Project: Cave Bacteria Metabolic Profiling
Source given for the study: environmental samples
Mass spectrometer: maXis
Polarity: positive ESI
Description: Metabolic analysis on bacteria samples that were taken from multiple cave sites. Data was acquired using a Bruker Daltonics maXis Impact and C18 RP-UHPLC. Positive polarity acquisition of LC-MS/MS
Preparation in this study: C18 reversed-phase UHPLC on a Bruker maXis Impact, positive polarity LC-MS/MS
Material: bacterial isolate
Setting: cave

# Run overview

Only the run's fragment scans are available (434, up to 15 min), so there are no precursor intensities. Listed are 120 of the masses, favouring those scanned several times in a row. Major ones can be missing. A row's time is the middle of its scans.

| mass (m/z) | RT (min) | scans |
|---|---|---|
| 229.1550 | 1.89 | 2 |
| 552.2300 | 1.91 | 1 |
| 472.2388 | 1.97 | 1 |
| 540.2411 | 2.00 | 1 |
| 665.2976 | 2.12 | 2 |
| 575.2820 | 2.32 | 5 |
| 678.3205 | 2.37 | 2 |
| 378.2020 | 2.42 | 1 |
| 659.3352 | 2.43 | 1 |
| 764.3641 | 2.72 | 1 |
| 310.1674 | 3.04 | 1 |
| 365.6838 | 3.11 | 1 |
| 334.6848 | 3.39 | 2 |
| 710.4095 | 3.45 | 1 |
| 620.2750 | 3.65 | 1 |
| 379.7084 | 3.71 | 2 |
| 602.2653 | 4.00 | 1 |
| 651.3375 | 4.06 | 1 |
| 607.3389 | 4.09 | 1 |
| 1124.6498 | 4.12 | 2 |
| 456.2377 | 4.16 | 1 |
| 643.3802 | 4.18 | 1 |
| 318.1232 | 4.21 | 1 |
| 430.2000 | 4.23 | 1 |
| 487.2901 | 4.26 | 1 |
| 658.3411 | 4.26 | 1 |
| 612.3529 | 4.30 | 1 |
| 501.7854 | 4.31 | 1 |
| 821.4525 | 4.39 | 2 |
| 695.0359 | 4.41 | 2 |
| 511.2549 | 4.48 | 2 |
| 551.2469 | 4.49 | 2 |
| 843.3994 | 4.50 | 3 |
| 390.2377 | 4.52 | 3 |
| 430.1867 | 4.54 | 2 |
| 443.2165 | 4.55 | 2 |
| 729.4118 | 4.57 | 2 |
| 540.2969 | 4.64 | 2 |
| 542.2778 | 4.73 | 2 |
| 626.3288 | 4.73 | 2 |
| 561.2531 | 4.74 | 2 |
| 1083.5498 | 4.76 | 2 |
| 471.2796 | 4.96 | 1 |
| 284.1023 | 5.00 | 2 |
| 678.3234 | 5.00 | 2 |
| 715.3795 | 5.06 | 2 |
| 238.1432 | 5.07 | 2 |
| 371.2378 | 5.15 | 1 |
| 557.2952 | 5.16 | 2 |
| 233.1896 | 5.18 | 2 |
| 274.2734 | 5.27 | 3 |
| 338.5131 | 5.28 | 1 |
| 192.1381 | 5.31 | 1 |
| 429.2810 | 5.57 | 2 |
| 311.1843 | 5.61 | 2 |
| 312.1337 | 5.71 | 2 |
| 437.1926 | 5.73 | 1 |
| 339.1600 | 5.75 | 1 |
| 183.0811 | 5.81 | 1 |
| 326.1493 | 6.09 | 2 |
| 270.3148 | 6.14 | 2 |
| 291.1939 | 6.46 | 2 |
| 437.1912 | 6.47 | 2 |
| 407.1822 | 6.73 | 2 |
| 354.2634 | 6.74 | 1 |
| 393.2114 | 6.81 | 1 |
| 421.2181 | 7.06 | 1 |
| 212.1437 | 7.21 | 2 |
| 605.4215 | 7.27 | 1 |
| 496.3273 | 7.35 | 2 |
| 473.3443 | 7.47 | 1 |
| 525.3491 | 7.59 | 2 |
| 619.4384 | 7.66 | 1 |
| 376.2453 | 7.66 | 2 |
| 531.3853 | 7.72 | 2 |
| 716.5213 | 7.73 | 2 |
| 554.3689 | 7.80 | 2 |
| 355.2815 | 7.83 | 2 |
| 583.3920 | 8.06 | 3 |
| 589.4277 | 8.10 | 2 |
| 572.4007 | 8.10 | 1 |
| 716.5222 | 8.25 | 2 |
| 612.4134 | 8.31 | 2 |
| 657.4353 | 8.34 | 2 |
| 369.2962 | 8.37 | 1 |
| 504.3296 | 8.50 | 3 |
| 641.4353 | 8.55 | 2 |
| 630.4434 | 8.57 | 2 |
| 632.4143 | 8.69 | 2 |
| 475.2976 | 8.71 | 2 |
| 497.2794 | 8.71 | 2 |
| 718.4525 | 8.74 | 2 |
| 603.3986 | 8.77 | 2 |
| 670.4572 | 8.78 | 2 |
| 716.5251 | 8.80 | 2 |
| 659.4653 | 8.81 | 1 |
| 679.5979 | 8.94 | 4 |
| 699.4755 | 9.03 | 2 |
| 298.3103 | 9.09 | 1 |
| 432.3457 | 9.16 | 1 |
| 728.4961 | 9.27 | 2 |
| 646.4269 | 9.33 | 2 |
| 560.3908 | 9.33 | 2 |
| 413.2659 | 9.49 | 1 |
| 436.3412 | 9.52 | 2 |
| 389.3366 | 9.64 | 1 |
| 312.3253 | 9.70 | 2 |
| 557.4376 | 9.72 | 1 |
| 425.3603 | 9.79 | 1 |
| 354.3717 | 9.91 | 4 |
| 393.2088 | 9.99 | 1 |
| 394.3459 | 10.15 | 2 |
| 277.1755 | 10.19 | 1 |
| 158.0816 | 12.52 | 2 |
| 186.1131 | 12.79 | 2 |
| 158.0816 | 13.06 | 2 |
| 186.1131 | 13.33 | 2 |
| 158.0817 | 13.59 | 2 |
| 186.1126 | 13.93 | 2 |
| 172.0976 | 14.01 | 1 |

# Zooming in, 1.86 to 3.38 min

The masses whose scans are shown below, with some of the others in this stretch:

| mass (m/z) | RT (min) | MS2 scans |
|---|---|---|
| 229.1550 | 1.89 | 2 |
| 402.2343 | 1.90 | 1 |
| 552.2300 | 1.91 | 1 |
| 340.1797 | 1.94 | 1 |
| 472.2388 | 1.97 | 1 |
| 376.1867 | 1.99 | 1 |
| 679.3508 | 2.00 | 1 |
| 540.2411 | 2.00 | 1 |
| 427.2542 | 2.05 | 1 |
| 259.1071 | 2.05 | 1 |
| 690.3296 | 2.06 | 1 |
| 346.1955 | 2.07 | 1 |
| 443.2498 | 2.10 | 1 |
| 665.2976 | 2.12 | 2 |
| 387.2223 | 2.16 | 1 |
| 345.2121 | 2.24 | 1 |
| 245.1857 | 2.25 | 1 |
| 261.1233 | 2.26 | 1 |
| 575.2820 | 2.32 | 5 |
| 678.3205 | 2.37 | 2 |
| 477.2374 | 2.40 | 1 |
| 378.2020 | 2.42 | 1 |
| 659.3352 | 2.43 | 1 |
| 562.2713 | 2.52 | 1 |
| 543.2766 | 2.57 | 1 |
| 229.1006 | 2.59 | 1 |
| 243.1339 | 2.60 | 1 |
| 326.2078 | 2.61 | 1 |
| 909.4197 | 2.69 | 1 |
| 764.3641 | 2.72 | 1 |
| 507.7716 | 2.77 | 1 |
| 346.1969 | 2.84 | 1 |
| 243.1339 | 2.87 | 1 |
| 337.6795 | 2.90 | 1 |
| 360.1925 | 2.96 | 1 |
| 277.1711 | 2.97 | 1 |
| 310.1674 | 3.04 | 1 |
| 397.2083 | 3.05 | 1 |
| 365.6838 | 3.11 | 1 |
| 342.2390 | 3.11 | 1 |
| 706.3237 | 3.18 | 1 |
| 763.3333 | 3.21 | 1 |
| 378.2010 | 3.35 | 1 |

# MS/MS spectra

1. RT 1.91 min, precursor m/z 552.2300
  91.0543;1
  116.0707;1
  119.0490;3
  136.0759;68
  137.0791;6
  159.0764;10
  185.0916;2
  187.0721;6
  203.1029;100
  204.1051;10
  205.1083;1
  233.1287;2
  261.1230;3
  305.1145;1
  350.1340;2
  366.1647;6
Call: Tentatively CC(NC(=O)C(N)CC(=O)O)C(=O)NC(Cc1ccc(O)cc1)C(=O)N1CCCC1C(=O)NC(CO)C(=O)O or a related isomer (C24H33N5O10, [M+H]+). Class: Polypeptides.
Annotated peaks:
203.1029 C8H15N2O4+
187.0721 C7H11N2O4+
159.0764 C6H11N2O3+
136.0759 C8H10NO+

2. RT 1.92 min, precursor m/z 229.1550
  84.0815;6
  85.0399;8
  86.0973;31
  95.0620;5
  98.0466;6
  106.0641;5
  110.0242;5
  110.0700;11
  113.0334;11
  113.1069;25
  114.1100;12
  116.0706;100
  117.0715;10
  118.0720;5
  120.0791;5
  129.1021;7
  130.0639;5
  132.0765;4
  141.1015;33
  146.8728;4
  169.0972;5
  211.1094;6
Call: Ion formula probably C11H21N2O3+. Class: Carboxylic acids and derivatives. Possibly formed in the source.
Annotated peaks:
169.0972 C8H13N2O2+ (C3H8O lost)
141.1015 C7H13N2O+ (C4H8O2 lost)
130.0639 C9H8N+
129.1021 C6H13N2O+ (C5H8O2 lost)
120.0791 C8H10N+
116.0706 C5H10NO2+ (C6H11NO lost)
113.1069 C6H13N2+ (C5H8O3 lost)
113.0334 C4H5N2O2+ (C7H16O lost)
110.0242 C5H4NO2+
106.0641 C7H8N+
95.0620 C5H7N2+ (C6H14O3 lost)
86.0973 C5H12N+ (C6H9NO3 lost)
85.0399 C3H5N2O+ (C8H16O2 lost)
84.0815 C5H10N+ (C6H11NO3 lost)

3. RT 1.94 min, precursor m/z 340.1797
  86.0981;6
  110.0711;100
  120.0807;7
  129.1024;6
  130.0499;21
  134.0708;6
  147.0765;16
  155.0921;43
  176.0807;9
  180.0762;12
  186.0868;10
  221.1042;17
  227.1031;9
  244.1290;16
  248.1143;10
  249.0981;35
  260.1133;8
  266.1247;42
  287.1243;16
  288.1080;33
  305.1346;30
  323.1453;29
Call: Reads as metal adduct ion.

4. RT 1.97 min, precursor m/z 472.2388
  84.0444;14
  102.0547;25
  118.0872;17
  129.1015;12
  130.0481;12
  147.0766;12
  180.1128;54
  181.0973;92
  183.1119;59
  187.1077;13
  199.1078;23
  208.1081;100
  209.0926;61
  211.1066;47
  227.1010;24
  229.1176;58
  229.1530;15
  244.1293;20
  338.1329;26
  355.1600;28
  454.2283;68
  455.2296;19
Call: Ion formula probably C20H34N5O8+.
Annotated peaks:
454.2283 C20H32N5O7+ (H2O lost)
355.1600 C15H23N4O6+ (C5H11NO2 lost)
244.1293 C10H18N3O4+
229.1530 C11H21N2O3+
229.1176 C10H17N2O4+
211.1066 C10H15N2O3+
209.0926 C10H13N2O3+
208.1081 C10H14N3O2+
199.1078 C9H15N2O3+
187.1077 C8H15N2O3+
183.1119 C9H15N2O2+
181.0973 C9H13N2O2+
180.1128 C9H14N3O+
147.0766 C5H11N2O3+
129.1015 C6H13N2O+
118.0872 C5H12NO2+
102.0547 C4H8NO2+
84.0444 C4H6NO+
Possible structures for C20H33N5O8 [M+H]+ (probability):
CC(C)C(NC(=O)C(CCC(=O)O)NC(=O)C1CCCN1C(=O)C(N)CCC(N)=O)C(=O)O (in silico), p=13%
CC(C)C(NC(=O)C(CCC(=O)O)NC(=O)C(CCC(N)=O)NC(=O)C1CCCN1)C(=O)O (in silico), p=3%
something else, p=84%

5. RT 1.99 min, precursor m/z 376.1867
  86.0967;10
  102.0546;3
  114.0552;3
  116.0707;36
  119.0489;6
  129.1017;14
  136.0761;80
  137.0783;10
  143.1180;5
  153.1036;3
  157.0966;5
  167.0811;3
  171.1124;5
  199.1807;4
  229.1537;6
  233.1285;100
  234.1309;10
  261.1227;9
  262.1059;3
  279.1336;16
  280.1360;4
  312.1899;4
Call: Tentatively Pro-Tyr-Pro, O=C(NC(Cc1ccc(O)cc1)C(=O)N1CCCC1C(=O)O)C1CCCN1 or a related isomer (C19H25N3O5, [M+H]+).
Annotated peaks:
279.1336 C14H19N2O4+ (C5H7NO lost)
261.1227 C14H17N2O3+ (C5H9NO2 lost)
233.1285 C13H17N2O2+ (C6H9NO3 lost)
229.1537 C11H21N2O3+ (C8H5NO2 lost)
171.1124 C8H15N2O2+
157.0966 C7H13N2O2+
143.1180 C7H15N2O+
136.0761 C8H10NO+
129.1017 C6H13N2O+
119.0489 C8H7O+
116.0707 C5H10NO2+
86.0967 C5H12N+

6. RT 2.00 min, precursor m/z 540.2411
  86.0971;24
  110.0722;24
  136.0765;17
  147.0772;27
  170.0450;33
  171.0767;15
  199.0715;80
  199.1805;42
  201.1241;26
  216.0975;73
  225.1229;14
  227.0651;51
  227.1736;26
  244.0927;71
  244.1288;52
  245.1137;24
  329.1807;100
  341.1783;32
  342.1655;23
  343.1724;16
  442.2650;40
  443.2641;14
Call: Likely formula C20H38N5O10P ([M+H]+, ion C20H39N5O10P+).
Annotated peaks:
442.2650 C20H36N5O6+ (H3PO4 lost)
227.1736 C12H23N2O2+
227.0651 C9H11N2O5+
199.1805 C11H23N2O+
147.0772 C5H11N2O3+
86.0971 C5H12N+

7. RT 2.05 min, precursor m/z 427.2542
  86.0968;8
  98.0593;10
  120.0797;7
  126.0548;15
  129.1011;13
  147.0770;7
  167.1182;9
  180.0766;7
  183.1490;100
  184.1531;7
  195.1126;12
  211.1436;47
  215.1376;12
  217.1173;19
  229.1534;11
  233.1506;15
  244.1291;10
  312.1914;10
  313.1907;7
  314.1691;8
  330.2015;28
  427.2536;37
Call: Likely formula C20H34N4O6 ([M+H]+, ion C20H35N4O6+). This scan alone may not settle the call.
Annotated peaks:
427.2536 C20H35N4O6+ (precursor)
330.2015 C15H28N3O5+ (C5H7NO lost)
314.1691 C14H24N3O5+ (C6H11NO lost)
312.1914 C15H26N3O4+ (C5H9NO2 lost)
244.1291 C10H18N3O4+ (C10H17NO2 lost)
233.1506 C10H21N2O4+ (C10H14N2O2 lost)
229.1534 C11H21N2O3+ (C9H14N2O3 lost)
217.1173 C9H17N2O4+
215.1376 C10H19N2O3+
211.1436 C11H19N2O2+
195.1126 C10H15N2O2+
183.1490 C10H19N2O+
180.0766 C8H10N3O2+
167.1182 C9H15N2O+
147.0770 C5H11N2O3+
129.1011 C6H13N2O+
126.0548 C6H8NO2+
120.0797 C8H10N+
98.0593 C5H8NO+
86.0968 C5H12N+

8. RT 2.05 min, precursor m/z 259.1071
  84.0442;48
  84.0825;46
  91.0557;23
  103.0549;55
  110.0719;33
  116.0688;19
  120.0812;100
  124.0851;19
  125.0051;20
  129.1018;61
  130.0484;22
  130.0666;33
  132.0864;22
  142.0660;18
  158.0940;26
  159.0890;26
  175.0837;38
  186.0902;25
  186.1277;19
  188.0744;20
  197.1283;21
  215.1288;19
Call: Ion formula probably C14H15N2O3+. This ion alone may not settle the call.
Annotated peaks:
186.0902 C12H12NO+ (C2H3NO2 lost)
142.0660 C10H8N+ (C4H7NO3 lost)
130.0666 C9H8N+ (C5H7NO3 lost)
130.0484 C5H8NO3+ (C9H7N lost)
120.0812 C8H10N+ (C6H5NO3 lost)
116.0688 C5H10NO2+ (C9H5NO lost)
103.0549 C8H7+ (C6H8N2O3 lost)
91.0557 C7H7+ (C7H8N2O3 lost)
84.0825 C5H10N+ (C9H5NO3 lost)
84.0442 C4H6NO+ (C10H9NO2 lost)

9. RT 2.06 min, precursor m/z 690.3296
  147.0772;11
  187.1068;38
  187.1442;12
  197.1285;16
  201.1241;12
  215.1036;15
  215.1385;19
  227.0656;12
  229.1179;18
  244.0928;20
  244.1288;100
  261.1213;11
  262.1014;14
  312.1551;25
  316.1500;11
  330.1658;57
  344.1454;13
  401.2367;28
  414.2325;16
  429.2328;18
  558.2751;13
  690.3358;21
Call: Likely formula C28H47N7O13 ([M+H]+, ion C28H48N7O13+).
Annotated peaks:
690.3358 C28H48N7O13+ (precursor)
215.1385 C10H19N2O3+
201.1241 C9H17N2O3+
197.1285 C10H17N2O2+
187.1442 C9H19N2O2+
187.1068 C8H15N2O3+
147.0772 C5H11N2O3+

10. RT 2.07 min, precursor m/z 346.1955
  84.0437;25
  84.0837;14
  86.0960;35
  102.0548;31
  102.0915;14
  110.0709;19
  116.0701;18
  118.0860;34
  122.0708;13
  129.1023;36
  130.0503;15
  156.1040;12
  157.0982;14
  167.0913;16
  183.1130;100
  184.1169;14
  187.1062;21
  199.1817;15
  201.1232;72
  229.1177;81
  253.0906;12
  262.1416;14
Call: Tentatively Glu-Val-Val, CC(C)C(NC(=O)C(NC(=O)C(N)CCC(=O)O)C(C)C)C(=O)O or a related isomer (C15H27N3O6, [M+H]+).
Annotated peaks:
229.1177 C10H17N2O4+ (C5H11NO2 lost)
201.1232 C9H17N2O3+ (C6H11NO3 lost)
199.1817 C11H23N2O+ (C4H5NO5 lost)
187.1062 C8H15N2O3+ (C7H13NO3 lost)
183.1130 C9H15N2O2+ (C6H13NO4 lost)
167.0913 C6H15O5+ (C9H13N3O lost)
157.0982 C7H13N2O2+ (C8H15NO4 lost)
130.0503 C5H8NO3+
129.1023 C6H13N2O+
122.0708 C6H8N3+
118.0860 C5H12NO2+
116.0701 C5H10NO2+
110.0709 C5H8N3+
102.0915 C5H12NO+
102.0548 C4H8NO2+
86.0960 C5H12N+
84.0437 C4H6NO+
Possible structures for C15H27N3O6 [M+H]+ (probability):
Glu-Val-Val, CC(C)C(NC(=O)C(NC(=O)C(N)CCC(=O)O)C(C)C)C(=O)O, p=37%
something else, p=63%

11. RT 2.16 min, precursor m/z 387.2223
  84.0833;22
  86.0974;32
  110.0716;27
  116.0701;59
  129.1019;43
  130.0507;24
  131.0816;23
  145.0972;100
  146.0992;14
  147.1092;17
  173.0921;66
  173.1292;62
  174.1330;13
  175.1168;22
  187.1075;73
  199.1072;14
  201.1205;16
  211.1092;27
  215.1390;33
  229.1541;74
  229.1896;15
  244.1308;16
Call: Likely formula C17H30N4O6 ([M+H]+, ion C17H31N4O6+). This scan alone may not settle the call.
Annotated peaks:
229.1896 C12H25N2O2+ (C5H6N2O4 lost)
229.1541 C11H21N2O3+ (C6H10N2O3 lost)
215.1390 C10H19N2O3+ (C7H12N2O3 lost)
211.1092 C10H15N2O3+ (C7H16N2O3 lost)
199.1072 C9H15N2O3+ (C8H16N2O3 lost)
187.1075 C8H15N2O3+
173.1292 C8H17N2O2+
173.0921 C7H13N2O3+
145.0972 C6H13N2O2+
131.0816 C5H11N2O2+
130.0507 C5H8NO3+
129.1019 C6H13N2O+
116.0701 C5H10NO2+
110.0716 C5H8N3+
86.0974 C5H12N+

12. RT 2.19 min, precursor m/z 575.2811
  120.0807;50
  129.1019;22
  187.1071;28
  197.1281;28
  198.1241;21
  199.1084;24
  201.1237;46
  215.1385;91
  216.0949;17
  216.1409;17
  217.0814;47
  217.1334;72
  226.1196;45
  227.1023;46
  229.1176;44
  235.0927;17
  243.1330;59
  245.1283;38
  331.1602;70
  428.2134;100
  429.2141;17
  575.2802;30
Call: Tentatively NC(=O)CCC(NC(=O)C1CCCN1C(=O)C1CCCN1C(=O)C(N)Cc1ccccc1)C(=O)NC(CO)C(=O)O or a related isomer (C27H38N6O8, [M+H]+). Class: Polypeptides. This scan alone may not settle the call.
Annotated peaks:
575.2802 C27H39N6O8+ (precursor)
245.1283 C14H17N2O2+
226.1196 C10H16N3O3+
217.1334 C13H17N2O+
215.1385 C10H19N2O3+
201.1237 C9H17N2O3+
199.1084 C9H15N2O3+
198.1241 C9H16N3O2+
197.1281 C10H17N2O2+
187.1071 C8H15N2O3+
129.1019 C6H13N2O+
120.0807 C8H10N+

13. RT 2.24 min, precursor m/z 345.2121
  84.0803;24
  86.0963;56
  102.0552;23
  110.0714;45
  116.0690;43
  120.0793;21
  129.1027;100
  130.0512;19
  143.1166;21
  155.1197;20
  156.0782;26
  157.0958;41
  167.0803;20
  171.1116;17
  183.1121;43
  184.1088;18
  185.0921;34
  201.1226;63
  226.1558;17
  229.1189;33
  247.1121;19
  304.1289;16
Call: Low-mass fragments fit 155.1197 C8H15N2O+, 116.0690 C5H10NO2+, 102.0552 C4H8NO2+, 86.0963 C5H12N+, 84.0803 C5H10N+. Commonly read as 86.0963 (leucine or isoleucine immonium), 84.0803 (lysine or pipecolate immonium), though other structures fit. Tentative formulas, best first: C15H29N4O5+ 0.09.

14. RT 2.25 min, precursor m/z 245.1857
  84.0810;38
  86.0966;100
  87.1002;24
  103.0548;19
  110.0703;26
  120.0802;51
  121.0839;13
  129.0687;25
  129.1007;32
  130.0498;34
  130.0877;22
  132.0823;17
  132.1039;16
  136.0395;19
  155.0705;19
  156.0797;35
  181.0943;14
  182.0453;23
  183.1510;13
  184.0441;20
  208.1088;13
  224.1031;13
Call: Likely formula C12H24N2O3 ([M+H]+, ion C12H25N2O3+). Class: Carboxylic acids and derivatives. This scan alone may not settle the call.
Annotated peaks:
183.1510 C10H19N2O+ (C2H6O2 lost)
132.1039 C6H14NO2+ (C6H11NO lost)
132.0823 C9H10N+
130.0877 C6H12NO2+ (C6H13NO lost)
130.0498 C5H8NO3+ (C7H17N lost)
129.1007 C6H13N2O+ (C6H12O2 lost)
129.0687 C10H9+
120.0802 C8H10N+
103.0548 C8H7+
86.0966 C5H12N+ (C7H13NO3 lost)
84.0810 C5H10N+ (C7H15NO3 lost)

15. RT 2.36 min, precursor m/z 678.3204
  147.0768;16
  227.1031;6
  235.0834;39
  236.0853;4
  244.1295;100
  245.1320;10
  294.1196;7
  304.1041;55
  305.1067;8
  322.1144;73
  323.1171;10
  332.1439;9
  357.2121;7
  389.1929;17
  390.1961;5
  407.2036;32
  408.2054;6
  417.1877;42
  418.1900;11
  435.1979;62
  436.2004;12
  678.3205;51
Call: Ion formula probably C29H44N9O10+.
Annotated peaks:
678.3205 C29H44N9O10+ (precursor)
147.0768 C5H11N2O3+

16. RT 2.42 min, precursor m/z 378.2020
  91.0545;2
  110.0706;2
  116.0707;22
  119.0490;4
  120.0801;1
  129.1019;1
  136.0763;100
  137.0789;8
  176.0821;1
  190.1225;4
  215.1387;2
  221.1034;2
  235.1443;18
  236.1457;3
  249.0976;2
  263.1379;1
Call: Likely Tyr-Val-Pro, CC(C)C(NC(=O)C(N)Cc1ccc(O)cc1)C(=O)N1CCCC1C(=O)O or a close isomer (C19H27N3O5, [M+H]+). Class: Carboxylic acids and derivatives.
Annotated peaks:
235.1443 C13H19N2O2+ (C6H9NO3 lost)
136.0763 C8H10NO+
119.0490 C8H7O+
116.0707 C5H10NO2+

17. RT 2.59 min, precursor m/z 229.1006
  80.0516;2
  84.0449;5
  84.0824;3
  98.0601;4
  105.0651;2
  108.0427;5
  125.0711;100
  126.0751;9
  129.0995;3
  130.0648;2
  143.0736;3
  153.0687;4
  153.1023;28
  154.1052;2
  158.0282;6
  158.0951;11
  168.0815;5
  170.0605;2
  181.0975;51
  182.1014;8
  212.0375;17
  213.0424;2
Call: Tentatively cyclo(methionylpropyl), CSCCC1NC(=O)C2CCCN2C1=O or a related isomer (C10H16N2O2S, [M+H]+).
Annotated peaks:
181.0975 C9H13N2O2+ (CH4S lost)
158.0282 C6H8NO2S+ (C4H9N lost)
153.1023 C8H13N2O+ (C2H4OS lost)
125.0711 C6H9N2O+ (C4H8OS lost)
108.0427 C6H6NO+ (C4H11NOS lost)
84.0449 C4H6NO+ (C6H11NOS lost)

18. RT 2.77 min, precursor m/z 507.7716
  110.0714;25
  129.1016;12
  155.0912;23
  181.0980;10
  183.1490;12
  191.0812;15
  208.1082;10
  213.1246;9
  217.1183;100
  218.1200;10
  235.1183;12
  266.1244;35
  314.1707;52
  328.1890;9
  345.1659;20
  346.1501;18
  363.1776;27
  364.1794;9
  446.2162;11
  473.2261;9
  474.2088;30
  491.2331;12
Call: Not annotated.

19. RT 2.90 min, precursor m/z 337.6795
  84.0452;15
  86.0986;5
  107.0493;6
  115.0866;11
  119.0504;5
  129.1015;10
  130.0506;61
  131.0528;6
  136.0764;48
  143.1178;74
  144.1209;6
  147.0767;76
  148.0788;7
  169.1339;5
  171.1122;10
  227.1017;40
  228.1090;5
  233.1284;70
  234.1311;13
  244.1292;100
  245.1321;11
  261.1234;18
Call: Low-mass fragments fit 115.0866 C5H11N2O+, 84.0452 C4H6NO+.

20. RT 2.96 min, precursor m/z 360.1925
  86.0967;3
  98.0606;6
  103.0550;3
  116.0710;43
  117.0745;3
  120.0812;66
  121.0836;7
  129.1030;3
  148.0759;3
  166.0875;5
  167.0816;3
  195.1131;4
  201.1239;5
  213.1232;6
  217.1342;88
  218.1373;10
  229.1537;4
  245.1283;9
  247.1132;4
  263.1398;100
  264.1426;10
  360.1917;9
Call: Tentatively Pro-Phe-Pro, O=C(NC(Cc1ccccc1)C(=O)N1CCCC1C(=O)O)C1CCCN1 or a related isomer (C19H25N3O4, [M+H]+). Class: Polypeptides.
Annotated peaks:
360.1917 C19H26N3O4+ (precursor)
263.1398 C14H19N2O3+ (C5H7NO lost)
247.1132 C18H15O+
245.1283 C14H17N2O2+ (C5H9NO2 lost)
217.1342 C13H17N2O+ (C6H9NO3 lost)
213.1232 C10H17N2O3+ (C9H9NO lost)
201.1239 C9H17N2O3+ (C10H9NO lost)
195.1131 C10H15N2O2+ (C9H11NO2 lost)
166.0875 C9H12NO2+ (C10H14N2O2 lost)
120.0812 C8H10N+
116.0710 C5H10NO2+
98.0606 C5H8NO+

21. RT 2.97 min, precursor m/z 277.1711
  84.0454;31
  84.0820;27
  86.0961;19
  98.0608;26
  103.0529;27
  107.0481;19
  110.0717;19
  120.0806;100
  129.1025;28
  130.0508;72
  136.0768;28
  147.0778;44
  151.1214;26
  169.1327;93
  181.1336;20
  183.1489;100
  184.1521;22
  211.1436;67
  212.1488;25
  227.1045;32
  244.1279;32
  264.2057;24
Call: Low-mass fragments fit 86.0961 C5H12N+, 84.0820 C5H10N+, 84.0454 C4H6NO+. Commonly read as 86.0961 (leucine or isoleucine immonium), 84.0820 (lysine or pipecolate immonium), 84.0454 (glutamate or glutamine fragment), though other structures fit.

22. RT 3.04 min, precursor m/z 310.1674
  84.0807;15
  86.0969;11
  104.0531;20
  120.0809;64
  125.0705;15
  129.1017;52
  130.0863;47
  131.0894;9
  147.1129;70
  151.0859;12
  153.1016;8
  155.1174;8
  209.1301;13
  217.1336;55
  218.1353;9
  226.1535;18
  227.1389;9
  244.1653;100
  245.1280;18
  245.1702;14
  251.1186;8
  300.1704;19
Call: Low-mass fragments fit 86.0969 C5H12N+, 84.0807 C5H10N+.

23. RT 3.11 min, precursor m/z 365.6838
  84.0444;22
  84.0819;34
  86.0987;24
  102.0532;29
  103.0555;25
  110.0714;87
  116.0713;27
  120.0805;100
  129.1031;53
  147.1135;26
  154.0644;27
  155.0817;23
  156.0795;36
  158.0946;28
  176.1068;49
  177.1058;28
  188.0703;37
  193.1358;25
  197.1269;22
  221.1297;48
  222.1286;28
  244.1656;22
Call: Low-mass fragments fit 116.0713 C5H10NO2+, 102.0532 C4H8NO2+, 84.0819 C5H10N+. Commonly read as 84.0819 (lysine or pipecolate immonium), though other structures fit.

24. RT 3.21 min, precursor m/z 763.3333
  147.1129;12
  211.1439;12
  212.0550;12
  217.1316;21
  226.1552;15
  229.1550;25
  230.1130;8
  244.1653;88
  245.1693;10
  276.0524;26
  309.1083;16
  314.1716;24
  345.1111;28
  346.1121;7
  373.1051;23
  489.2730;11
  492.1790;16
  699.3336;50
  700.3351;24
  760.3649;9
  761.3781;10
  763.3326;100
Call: Ion formula probably C35H51N6O11S+.
Annotated peaks:
763.3326 C35H51N6O11S+ (precursor)
244.1653 C11H22N3O3+
230.1130 C9H16N3O4+
229.1550 C11H21N2O3+
226.1552 C11H20N3O2+
211.1439 C11H19N2O2+
147.1129 C6H15N2O2+

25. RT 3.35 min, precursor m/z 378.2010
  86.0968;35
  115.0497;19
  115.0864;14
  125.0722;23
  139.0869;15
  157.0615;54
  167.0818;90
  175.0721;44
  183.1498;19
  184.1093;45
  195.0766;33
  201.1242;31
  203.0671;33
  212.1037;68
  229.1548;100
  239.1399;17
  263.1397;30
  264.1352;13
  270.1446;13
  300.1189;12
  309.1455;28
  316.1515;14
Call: Likely magnesium adduct ion: MgC18H30N2O5+.

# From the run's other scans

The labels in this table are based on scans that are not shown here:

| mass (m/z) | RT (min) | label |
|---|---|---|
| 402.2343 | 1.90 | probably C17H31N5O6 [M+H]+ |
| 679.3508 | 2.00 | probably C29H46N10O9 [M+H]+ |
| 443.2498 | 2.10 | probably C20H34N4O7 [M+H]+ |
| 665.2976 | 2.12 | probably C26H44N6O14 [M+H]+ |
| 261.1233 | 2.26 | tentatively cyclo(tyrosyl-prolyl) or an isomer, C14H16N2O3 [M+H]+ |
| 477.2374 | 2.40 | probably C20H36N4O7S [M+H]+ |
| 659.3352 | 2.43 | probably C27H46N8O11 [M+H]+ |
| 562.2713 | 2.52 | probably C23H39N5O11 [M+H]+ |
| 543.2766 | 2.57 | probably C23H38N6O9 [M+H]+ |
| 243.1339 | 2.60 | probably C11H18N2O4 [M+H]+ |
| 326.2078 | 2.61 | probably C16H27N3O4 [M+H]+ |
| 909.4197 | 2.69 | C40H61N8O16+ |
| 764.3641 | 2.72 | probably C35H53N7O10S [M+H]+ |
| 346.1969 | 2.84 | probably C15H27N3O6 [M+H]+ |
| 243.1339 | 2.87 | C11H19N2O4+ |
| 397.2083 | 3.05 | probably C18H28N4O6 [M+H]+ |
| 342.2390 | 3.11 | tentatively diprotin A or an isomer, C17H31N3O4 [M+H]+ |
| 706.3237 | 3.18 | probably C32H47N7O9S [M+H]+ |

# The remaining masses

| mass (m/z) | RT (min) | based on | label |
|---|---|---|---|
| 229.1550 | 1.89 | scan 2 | tentatively C11H21N2O3+ |
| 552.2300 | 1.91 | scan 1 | tentatively CC(NC(=O)C(N)CC(=O)O)C(=O)NC(Cc1ccc(O)cc1)C(=O)N1CCCC1C(=O)NC(CO)C(=O)O or an isomer, C24H33N5O10 [M+H]+ |
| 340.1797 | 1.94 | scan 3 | probably a metal adduct ion |
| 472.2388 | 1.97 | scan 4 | tentatively C20H34N5O8+ |
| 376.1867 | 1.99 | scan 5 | tentatively Pro-Tyr-Pro or an isomer, C19H25N3O5 [M+H]+ |
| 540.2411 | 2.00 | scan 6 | probably C20H38N5O10P [M+H]+ |
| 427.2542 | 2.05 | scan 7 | probably C20H34N4O6 [M+H]+ |
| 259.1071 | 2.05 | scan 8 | tentatively C14H15N2O3+ |
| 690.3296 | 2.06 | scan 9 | probably C28H47N7O13 [M+H]+ |
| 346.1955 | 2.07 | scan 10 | tentatively Glu-Val-Val or an isomer, C15H27N3O6 [M+H]+ |
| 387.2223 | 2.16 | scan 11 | probably C17H30N4O6 [M+H]+ |
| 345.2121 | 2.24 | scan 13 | unknown |
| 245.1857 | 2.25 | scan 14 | probably C12H24N2O3 [M+H]+ |
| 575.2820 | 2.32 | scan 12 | tentatively NC(=O)CCC(NC(=O)C1CCCN1C(=O)C1CCCN1C(=O)C(N)Cc1ccccc1)C(=O)NC(CO)C(=O)O or an isomer, C27H38N6O8 [M+H]+ |
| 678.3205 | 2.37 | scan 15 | tentatively C29H44N9O10+ |
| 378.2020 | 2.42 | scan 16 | likely Tyr-Val-Pro or an isomer, C19H27N3O5 [M+H]+ |
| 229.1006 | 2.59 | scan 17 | tentatively cyclo(methionylpropyl) or an isomer, C10H16N2O2S [M+H]+ |
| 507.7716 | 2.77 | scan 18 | unknown |
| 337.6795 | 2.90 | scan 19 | unknown |
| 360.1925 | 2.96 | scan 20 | tentatively Pro-Phe-Pro or an isomer, C19H25N3O4 [M+H]+ |
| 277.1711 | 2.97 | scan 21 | unknown |
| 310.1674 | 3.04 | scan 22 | unknown |
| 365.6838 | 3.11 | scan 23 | unknown |
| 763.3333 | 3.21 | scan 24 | tentatively C35H51N6O11S+ |
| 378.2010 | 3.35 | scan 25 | probably a magnesium adduct ion |